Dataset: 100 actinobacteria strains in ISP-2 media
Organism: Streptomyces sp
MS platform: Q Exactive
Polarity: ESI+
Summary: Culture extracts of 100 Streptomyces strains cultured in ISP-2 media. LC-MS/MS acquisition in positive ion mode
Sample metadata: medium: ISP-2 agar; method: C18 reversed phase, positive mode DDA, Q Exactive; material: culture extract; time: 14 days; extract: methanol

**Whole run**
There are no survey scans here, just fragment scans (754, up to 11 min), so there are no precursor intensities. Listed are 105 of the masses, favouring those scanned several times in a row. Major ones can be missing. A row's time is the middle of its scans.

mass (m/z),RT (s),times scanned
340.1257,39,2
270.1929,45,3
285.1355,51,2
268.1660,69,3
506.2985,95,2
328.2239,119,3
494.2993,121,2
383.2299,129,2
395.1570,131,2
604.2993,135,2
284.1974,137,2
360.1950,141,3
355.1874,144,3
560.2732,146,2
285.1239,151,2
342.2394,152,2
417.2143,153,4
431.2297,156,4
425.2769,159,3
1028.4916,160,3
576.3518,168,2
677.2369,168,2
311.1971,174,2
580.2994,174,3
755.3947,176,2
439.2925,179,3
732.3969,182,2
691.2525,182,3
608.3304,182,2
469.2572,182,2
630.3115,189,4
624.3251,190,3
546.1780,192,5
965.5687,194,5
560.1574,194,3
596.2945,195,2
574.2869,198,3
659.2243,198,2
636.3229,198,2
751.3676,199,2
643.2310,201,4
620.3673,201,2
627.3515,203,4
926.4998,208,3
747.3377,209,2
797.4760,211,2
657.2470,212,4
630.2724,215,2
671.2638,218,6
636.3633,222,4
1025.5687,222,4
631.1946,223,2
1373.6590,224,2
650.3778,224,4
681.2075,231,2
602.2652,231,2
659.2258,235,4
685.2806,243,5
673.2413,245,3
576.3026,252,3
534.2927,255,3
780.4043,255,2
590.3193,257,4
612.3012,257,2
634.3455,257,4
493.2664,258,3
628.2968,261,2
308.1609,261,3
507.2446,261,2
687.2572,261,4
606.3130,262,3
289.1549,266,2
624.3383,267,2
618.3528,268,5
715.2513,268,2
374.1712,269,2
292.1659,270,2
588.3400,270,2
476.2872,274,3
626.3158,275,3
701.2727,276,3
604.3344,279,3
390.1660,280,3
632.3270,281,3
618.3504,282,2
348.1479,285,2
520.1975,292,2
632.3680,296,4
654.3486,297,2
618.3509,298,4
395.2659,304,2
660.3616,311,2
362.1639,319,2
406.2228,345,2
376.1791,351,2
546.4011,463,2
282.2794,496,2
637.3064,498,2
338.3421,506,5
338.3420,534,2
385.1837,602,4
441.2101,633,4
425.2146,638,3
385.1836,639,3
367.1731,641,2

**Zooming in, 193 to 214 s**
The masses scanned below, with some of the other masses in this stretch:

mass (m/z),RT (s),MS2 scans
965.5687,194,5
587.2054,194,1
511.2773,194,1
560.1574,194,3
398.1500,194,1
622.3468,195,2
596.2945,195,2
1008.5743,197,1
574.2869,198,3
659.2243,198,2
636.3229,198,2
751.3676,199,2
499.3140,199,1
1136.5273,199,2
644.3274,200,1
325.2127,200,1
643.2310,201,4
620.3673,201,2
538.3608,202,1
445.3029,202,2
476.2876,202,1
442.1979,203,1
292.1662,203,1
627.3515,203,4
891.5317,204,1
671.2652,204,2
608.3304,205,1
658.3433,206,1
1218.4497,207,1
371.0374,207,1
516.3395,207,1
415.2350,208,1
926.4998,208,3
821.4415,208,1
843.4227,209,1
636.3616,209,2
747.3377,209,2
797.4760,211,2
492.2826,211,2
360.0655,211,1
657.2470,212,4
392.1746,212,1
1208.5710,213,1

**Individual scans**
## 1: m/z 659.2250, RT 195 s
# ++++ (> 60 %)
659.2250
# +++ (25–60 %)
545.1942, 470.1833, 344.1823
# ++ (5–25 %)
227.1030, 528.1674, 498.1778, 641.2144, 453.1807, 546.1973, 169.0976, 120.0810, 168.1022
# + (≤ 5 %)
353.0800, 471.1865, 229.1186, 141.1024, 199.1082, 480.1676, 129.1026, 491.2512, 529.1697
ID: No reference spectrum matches. Formula candidates: C23H39N4O18+, score 0.73; C35H35N2O11+, score 0.14. If right, neutral C23H38N4O18, [M+H]+. If C23H39N4O18+: assigned ions: 641.2144 C23H37N4O17+, 545.1942 C18H33N4O15+, 528.1674 C18H30N3O15+, 498.1778 C14H32N3O16+, 480.1676 C14H30N3O15+, 470.1833 C13H32N3O15+, 344.1823 C15H26N3O6+, 229.1186 C10H17N2O4+, 227.1030 C10H15N2O4+, 199.1082 C9H15N2O3+, 169.0976 C8H13N2O2+, 168.1022 C9H14NO2+, 141.1024 C7H13N2O+, 129.1026 C6H13N2O+, 120.0810 C8H10N+. Neutral losses: H2O to 641.2144.

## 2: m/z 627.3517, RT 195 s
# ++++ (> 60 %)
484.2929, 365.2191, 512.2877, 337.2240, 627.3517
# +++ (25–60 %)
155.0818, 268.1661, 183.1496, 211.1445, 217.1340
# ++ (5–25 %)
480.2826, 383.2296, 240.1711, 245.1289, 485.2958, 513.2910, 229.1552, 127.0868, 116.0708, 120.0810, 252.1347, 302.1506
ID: Likely formula C32H46N6O7 ([M+H]+, ion C32H47N6O7+). Confidence 0.85.
Peak assignments: 116.0708: C5H10NO2+; 120.0810: C8H10N+; 127.0868: C6H11N2O+; 155.0818: C7H11N2O2+; 183.1496: C10H19N2O+; 211.1445: C11H19N2O2+; 217.1340: C13H17N2O+; 229.1552: C11H21N2O3+; 240.1711: C12H22N3O2+; 245.1289: C14H17N2O2+; 252.1347: C12H18N3O3+; 268.1661: C13H22N3O3+; 302.1506: C16H20N3O3+; 337.2240: C17H29N4O3+; 365.2191: C18H29N4O4+; 383.2296: C18H31N4O5+; 480.2826: C23H38N5O6+; 484.2929: C26H38N5O4+; 512.2877: C27H38N5O5+; 627.3517: C32H47N6O7+ precursor
Chance of each structure for C32H46N6O7 [M+H]+: CCC(C)C(NC(=O)C1CCCN1C(=O)CNC(=O)C1CCCN1C(=O)C(N)Cc1ccccc1)C(=O)N1CCCC1C(=O)O (in silico): 0.07; CC(C)CC(NC(=O)C1CCCN1C(=O)CNC(=O)C1CCCN1C(=O)C(N)Cc1ccccc1)C(=O)N1CCCC1C(=O)O (in silico): 0.05; other: 0.88

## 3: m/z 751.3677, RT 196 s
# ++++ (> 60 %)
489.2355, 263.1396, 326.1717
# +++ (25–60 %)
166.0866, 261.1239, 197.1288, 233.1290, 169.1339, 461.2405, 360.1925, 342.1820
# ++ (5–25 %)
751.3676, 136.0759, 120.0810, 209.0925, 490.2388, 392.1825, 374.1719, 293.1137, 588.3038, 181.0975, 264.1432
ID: [M+H]+ of C38H50N6O10; probably CC(C)C(NC(=O)C1CCCN1C(=O)C(N)Cc1ccc(O)cc1)C(=O)NC(CCC(=O)O)C(=O)N1CCCC1C(=O)NC(Cc1ccccc1)C(=O)O or a near isomer. Confidence 0.79.
Peak assignments: 120.0810: C8H10N+; 136.0759: C8H10NO+; 166.0866: C9H12NO2+; 169.1339: C9H17N2O+; 181.0975: C9H13N2O2+; 197.1288: C10H17N2O2+; 209.0925: C10H13N2O3+; 233.1290: C13H17N2O2+; 261.1239: C14H17N2O3+; 263.1396: C14H19N2O3+; 326.1717: C15H24N3O5+; 342.1820: C19H24N3O3+; 360.1925: C19H26N3O4+; 374.1719: C19H24N3O5+; 392.1825: C19H26N3O6+; 489.2355: C24H33N4O7+; 751.3676: C38H51N6O10+ precursor

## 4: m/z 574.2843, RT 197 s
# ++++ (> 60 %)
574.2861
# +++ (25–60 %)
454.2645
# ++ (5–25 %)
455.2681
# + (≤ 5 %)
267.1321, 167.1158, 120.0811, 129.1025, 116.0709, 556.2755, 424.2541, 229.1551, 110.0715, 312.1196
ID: Ion formula probably C26H41N5NaO8+. Another ion of the same compound would help confirm this. Confidence 0.52.
Peak assignments: 120.0811: C8H10N+; 129.1025: C6H13N2O+; 167.1158: C7H16N2NaO+; 267.1321: C11H20N2NaO4+; 574.2861: C26H41N5NaO8+ precursor

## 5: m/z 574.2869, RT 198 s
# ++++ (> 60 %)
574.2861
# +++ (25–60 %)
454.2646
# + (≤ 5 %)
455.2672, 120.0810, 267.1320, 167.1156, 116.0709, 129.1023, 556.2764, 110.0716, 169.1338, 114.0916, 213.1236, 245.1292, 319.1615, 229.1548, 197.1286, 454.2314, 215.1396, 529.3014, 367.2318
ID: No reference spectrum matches. Formula: undetermined. Small ions: 120.0810 C8H10N+, 116.0709 C5H10NO2+.

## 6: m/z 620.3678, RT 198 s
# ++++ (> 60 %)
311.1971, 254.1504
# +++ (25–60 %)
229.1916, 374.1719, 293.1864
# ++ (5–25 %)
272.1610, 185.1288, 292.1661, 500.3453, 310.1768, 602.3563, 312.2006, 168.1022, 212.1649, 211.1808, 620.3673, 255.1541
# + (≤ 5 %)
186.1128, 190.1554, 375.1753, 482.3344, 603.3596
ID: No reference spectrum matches. Formula candidates: C29H55N3O9P+, score 0.31. Neutral losses: H2O to 602.3563.

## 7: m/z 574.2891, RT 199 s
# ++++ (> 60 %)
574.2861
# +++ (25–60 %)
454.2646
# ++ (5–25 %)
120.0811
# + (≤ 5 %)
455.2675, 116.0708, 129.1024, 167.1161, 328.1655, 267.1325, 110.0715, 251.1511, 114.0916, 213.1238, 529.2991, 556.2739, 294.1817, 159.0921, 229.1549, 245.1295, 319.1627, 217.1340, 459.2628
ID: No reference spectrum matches. Formula: undetermined. Small ions: 129.1024 C6H13N2O+, 120.0811 C8H10N+, 116.0708 C5H10NO2+, 114.0916 C6H12NO+.

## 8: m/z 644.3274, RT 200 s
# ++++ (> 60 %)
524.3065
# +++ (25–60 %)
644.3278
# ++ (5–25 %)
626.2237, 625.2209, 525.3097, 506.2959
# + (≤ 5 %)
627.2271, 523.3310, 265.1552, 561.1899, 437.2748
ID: Ion formula probably C30H47N5NaO9+. Another ion of the same compound would help confirm this. Confidence 0.51.

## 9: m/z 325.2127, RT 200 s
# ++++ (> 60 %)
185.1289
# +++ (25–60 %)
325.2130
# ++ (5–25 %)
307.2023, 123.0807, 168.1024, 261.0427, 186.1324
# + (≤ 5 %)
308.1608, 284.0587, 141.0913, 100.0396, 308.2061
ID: Composition C17H29N2O4+; not identified further. Confidence 0.97.
Peak assignments: 123.0807: C8H11O+; 168.1024: C9H14NO2+; 185.1289: C9H17N2O2+; 307.2023: C17H27N2O3+; 325.2130: C17H29N2O4+ precursor

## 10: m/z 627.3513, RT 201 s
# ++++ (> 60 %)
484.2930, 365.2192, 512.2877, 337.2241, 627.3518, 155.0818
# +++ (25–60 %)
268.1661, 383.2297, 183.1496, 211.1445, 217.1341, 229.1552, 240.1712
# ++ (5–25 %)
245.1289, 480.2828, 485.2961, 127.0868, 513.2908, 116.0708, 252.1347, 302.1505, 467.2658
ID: Likely formula C32H46N6O7 ([M+H]+, ion C32H47N6O7+). Confidence 0.85.
Peak assignments: 116.0708: C5H10NO2+; 127.0868: C6H11N2O+; 155.0818: C7H11N2O2+; 183.1496: C10H19N2O+; 211.1445: C11H19N2O2+; 217.1341: C13H17N2O+; 229.1552: C11H21N2O3+; 240.1712: C12H22N3O2+; 245.1289: C14H17N2O2+; 252.1347: C12H18N3O3+; 268.1661: C13H22N3O3+; 302.1505: C16H20N3O3+; 337.2241: C17H29N4O3+; 365.2192: C18H29N4O4+; 383.2297: C18H31N4O5+; 467.2658: C26H35N4O4+; 480.2828: C23H38N5O6+; 484.2930: C26H38N5O4+; 512.2877: C27H38N5O5+; 627.3518: C32H47N6O7+ precursor
Chance of each structure for C32H46N6O7 [M+H]+: CCC(C)C(NC(=O)C1CCCN1C(=O)CNC(=O)C1CCCN1C(=O)C(N)Cc1ccccc1)C(=O)N1CCCC1C(=O)O (in silico): 0.07; CC(C)CC(NC(=O)C1CCCN1C(=O)CNC(=O)C1CCCN1C(=O)C(N)Cc1ccccc1)C(=O)N1CCCC1C(=O)O (in silico): 0.05; other: 0.88

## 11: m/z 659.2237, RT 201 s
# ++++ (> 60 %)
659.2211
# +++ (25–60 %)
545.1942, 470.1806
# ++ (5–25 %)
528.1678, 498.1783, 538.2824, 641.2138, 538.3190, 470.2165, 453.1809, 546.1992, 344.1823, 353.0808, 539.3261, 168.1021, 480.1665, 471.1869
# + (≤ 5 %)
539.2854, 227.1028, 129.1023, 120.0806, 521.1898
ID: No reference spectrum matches. Formula candidates: C36H39N2O6S2+, score 0.43; C35H35N2O11+, score 0.34; C36H31N6O7+, score 0.09. Neutral losses: H2O to 641.2138. Small ions: 129.1023 C6H13N2O+, 120.0806 C8H10N+.

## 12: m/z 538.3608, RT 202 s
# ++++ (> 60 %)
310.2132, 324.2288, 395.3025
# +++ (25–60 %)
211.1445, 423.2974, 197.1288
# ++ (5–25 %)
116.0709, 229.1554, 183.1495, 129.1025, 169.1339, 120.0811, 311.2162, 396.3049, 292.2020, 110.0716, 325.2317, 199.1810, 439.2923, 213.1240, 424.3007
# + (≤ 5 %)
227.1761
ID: Likely formula C27H47N5O6 ([M+H]+, ion C27H48N5O6+). Confidence 0.99. Likely class: Polypeptides.
Peak assignments: 110.0716: C5H8N3+; 116.0709: C5H10NO2+; 120.0811: C8H10N+; 129.1025: C6H13N2O+; 169.1339: C9H17N2O+; 183.1495: C10H19N2O+; 197.1288: C10H17N2O2+; 199.1810: C11H23N2O+; 211.1445: C11H19N2O2+; 213.1240: C10H17N2O3+; 229.1554: C11H21N2O3+; 292.2020: C16H26N3O2+; 310.2132: C16H28N3O3+; 324.2288: C17H30N3O3+; 395.3025: C21H39N4O3+; 423.2974: C22H39N4O4+; 439.2923: C22H39N4O5+

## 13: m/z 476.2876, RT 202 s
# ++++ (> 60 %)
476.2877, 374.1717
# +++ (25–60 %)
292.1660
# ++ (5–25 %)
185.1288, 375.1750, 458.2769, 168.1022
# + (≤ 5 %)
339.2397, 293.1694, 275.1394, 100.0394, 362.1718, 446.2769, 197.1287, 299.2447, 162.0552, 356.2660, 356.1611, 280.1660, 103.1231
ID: Likely formula C24H37N5O5 ([M+H]+, ion C24H38N5O5+). Confidence 0.95.
Peak assignments: 168.1022: C9H14NO2+; 185.1288: C9H17N2O2+; 275.1394: C15H19N2O3+; 292.1660: C15H22N3O3+; 339.2397: C17H31N4O3+; 374.1717: C19H24N3O5+; 458.2769: C24H36N5O4+; 476.2877: C24H38N5O5+ precursor
Chance of each structure for C24H37N5O5 [M+H]+: NCCCCCNC(=O)CCC(=O)NCCCCCNC(=O)C1COC(c2ccccc2O)=N1 (in silico): 0.13; other: 0.87

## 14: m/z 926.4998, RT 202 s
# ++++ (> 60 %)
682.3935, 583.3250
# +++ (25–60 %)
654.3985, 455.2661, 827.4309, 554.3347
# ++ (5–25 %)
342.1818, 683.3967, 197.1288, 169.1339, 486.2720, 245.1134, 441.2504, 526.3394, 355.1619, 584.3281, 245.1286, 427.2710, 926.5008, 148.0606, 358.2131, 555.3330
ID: Tentatively CCC(C)C(NC(=O)C(Cc1ccccc1)NC(=O)C1CCCN1C(=O)C1CCCN1C(=O)C(N)C(C)C)C(=O)NC(CCC(N)=O)C(=O)N1CCCC1C(=O)NC(CCC(=O)O)C(=O)O or a related isomer (C45H67N9O12, [M+H]+). Confidence 0.51.
Peak assignments: 148.0606: C5H10NO4+; 169.1339: C9H17N2O+; 197.1288: C10H17N2O2+; 245.1286: C14H17N2O2+; 342.1818: C19H24N3O3+; 358.2131: C20H28N3O3+; 827.4309: C40H59N8O11+; 926.5008: C45H68N9O12+ precursor

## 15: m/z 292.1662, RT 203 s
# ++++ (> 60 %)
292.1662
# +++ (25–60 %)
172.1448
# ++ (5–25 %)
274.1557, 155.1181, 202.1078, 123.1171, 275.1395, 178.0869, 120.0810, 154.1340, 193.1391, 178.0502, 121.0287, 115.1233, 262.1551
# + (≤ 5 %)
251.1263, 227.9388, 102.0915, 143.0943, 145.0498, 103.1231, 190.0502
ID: Ion formula probably C15H22N3O3+. Confidence 0.77.
Peak assignments: 102.0915: C5H12NO+; 103.1231: C5H15N2+; 115.1233: C6H15N2+; 120.0810: C8H10N+; 121.0287: C7H5O2+; 123.1171: C9H15+; 154.1340: C8H16N3+; 155.1181: C8H15N2O+; 172.1448: C8H18N3O+; 178.0502: C9H8NO3+; 178.0869: C10H12NO2+; 190.0502: C10H8NO3+; 251.1263: C12H17N3O3+•; 262.1551: C14H20N3O2+; 274.1557: C15H20N3O2+; 275.1395: C15H19N2O3+; 292.1662: C15H22N3O3+ precursor

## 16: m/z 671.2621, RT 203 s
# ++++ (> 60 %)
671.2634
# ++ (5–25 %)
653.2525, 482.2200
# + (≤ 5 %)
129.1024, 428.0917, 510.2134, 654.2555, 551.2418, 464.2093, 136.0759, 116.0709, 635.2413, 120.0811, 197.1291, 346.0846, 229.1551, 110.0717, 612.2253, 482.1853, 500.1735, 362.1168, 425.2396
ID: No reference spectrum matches. Formula: undetermined. Neutral losses: H2O to 653.2525, 2 H2O to 635.2413. Small ions: 136.0759 C8H10NO+, 129.1024 C6H13N2O+, 120.0811 C8H10N+, 116.0709 C5H10NO2+.

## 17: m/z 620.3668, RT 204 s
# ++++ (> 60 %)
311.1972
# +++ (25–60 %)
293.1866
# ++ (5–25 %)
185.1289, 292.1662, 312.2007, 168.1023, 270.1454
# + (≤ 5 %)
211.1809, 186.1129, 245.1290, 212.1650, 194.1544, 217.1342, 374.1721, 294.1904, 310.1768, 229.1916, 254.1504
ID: Ion formula probably C31H50N5O8+. Another ion of the same compound would help confirm this. Confidence 0.66.
Peak assignments: 168.1023: C9H14NO2+; 185.1289: C9H17N2O2+; 211.1809: C12H23N2O+; 270.1454: C12H20N3O4+; 292.1662: C15H22N3O3+; 293.1866: C16H25N2O3+; 311.1972: C16H27N2O4+

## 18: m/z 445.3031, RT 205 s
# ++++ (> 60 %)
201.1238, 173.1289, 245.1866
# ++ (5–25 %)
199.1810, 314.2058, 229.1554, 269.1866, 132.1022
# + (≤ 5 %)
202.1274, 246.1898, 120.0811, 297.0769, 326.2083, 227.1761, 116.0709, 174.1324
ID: Likely formula C21H40N4O6 ([M+H]+, ion C21H41N4O6+). Confidence 0.97.
Peak assignments: 132.1022: C6H14NO2+; 173.1289: C8H17N2O2+; 199.1810: C11H23N2O+; 201.1238: C9H17N2O3+; 229.1554: C11H21N2O3+; 245.1866: C12H25N2O3+; 269.1866: C14H25N2O3+; 314.2058: C15H28N3O4+

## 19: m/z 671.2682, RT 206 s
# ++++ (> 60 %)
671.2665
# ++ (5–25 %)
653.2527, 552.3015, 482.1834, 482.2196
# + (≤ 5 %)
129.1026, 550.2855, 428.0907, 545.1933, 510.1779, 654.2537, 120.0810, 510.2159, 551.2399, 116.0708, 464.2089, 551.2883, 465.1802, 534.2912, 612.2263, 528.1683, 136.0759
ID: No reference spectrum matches. Formula: undetermined. Small ions: 136.0759 C8H10NO+, 129.1026 C6H13N2O+, 120.0810 C8H10N+, 116.0708 C5H10NO2+.

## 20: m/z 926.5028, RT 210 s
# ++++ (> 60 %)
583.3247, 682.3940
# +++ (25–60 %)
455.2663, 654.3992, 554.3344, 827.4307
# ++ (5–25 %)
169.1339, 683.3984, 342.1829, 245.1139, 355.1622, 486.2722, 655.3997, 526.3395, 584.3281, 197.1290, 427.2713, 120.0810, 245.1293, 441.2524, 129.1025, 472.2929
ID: Tentatively CCC(C)C(NC(=O)C(Cc1ccccc1)NC(=O)C1CCCN1C(=O)C1CCCN1C(=O)C(N)C(C)C)C(=O)NC(CCC(N)=O)C(=O)N1CCCC1C(=O)NC(CCC(=O)O)C(=O)O or a related isomer (C45H67N9O12, [M+H]+). Confidence 0.50.
Peak assignments: 120.0810: C8H10N+; 129.1025: C6H13N2O+; 169.1339: C9H17N2O+; 197.1290: C10H17N2O2+; 245.1293: C14H17N2O2+; 827.4307: C40H59N8O11+

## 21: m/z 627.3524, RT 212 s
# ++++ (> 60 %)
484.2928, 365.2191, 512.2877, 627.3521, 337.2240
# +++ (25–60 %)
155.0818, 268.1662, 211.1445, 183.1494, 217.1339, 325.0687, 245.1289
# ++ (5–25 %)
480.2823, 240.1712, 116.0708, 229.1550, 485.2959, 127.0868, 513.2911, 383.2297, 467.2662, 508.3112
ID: Likely formula C32H46N6O7 ([M+H]+, ion C32H47N6O7+). Confidence 0.85.
Peak assignments: 116.0708: C5H10NO2+; 127.0868: C6H11N2O+; 155.0818: C7H11N2O2+; 183.1494: C10H19N2O+; 211.1445: C11H19N2O2+; 217.1339: C13H17N2O+; 229.1550: C11H21N2O3+; 240.1712: C12H22N3O2+; 245.1289: C14H17N2O2+; 268.1662: C13H22N3O3+; 325.0687: C14H9N6O4+; 337.2240: C17H29N4O3+; 365.2191: C18H29N4O4+; 383.2297: C18H31N4O5+; 467.2662: C26H35N4O4+; 480.2823: C23H38N5O6+; 484.2928: C26H38N5O4+; 508.3112: C25H42N5O6+; 512.2877: C27H38N5O5+; 627.3521: C32H47N6O7+ precursor
Chance of each structure for C32H46N6O7 [M+H]+: CCC(C)C(NC(=O)C1CCCN1C(=O)CNC(=O)C1CCCN1C(=O)C(N)Cc1ccccc1)C(=O)N1CCCC1C(=O)O (in silico): 0.07; CC(C)CC(NC(=O)C1CCCN1C(=O)CNC(=O)C1CCCN1C(=O)C(N)Cc1ccccc1)C(=O)N1CCCC1C(=O)O (in silico): 0.05; other: 0.88

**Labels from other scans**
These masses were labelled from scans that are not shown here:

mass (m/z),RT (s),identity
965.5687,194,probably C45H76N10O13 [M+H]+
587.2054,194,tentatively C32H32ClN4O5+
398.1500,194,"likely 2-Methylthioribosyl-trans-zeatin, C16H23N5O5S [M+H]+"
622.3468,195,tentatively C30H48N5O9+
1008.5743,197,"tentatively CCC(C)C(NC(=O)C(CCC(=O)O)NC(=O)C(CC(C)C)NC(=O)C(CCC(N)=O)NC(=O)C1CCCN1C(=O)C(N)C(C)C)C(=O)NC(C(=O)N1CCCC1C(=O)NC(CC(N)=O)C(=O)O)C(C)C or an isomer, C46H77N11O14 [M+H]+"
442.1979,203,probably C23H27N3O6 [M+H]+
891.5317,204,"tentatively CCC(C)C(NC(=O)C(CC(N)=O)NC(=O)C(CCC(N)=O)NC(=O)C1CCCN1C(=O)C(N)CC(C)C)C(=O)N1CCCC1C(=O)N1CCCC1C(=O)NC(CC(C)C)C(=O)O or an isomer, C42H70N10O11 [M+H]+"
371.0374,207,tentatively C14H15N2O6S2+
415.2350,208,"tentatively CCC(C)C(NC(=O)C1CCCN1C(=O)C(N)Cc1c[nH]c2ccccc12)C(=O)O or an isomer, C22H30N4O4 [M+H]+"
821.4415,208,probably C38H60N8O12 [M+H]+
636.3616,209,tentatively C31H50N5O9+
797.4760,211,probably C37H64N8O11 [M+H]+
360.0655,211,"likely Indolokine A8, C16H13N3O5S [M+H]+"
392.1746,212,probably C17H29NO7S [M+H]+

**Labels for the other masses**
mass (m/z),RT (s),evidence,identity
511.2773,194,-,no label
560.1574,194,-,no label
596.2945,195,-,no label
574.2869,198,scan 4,tentatively C26H41N5NaO8+
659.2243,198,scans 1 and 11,no label
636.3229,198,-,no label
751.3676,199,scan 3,"likely CC(C)C(NC(=O)C1CCCN1C(=O)C(N)Cc1ccc(O)cc1)C(=O)NC(CCC(=O)O)C(=O)N1CCCC1C(=O)NC(Cc1ccccc1)C(=O)O or an isomer, C38H50N6O10 [M+H]+"
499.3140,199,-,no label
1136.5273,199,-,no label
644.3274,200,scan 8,tentatively C30H47N5NaO9+
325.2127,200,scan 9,C17H29N2O4+
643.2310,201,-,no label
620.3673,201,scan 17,tentatively C31H50N5O8+
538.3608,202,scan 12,probably C27H47N5O6 [M+H]+
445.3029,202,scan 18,probably C21H40N4O6 [M+H]+
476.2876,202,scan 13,probably C24H37N5O5 [M+H]+
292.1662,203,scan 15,tentatively C15H22N3O3+
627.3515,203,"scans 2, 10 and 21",probably C32H46N6O7 [M+H]+
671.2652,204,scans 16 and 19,no label
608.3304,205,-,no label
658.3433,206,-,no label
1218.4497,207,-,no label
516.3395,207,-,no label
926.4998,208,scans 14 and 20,"tentatively CCC(C)C(NC(=O)C(Cc1ccccc1)NC(=O)C1CCCN1C(=O)C1CCCN1C(=O)C(N)C(C)C)C(=O)NC(CCC(N)=O)C(=O)N1CCCC1C(=O)NC(CCC(=O)O)C(=O)O or an isomer, C45H67N9O12 [M+H]+"
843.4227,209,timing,probably [M+Na]+ of the molecule that gives 821.4415 (C38H60N8O12)
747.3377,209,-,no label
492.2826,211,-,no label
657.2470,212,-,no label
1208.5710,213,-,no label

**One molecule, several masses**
- At 208 s, 2 masses probably come from one molecule, C38H60N8O12: 821.4415 [M+H]+ and 843.4227 [M+Na]+.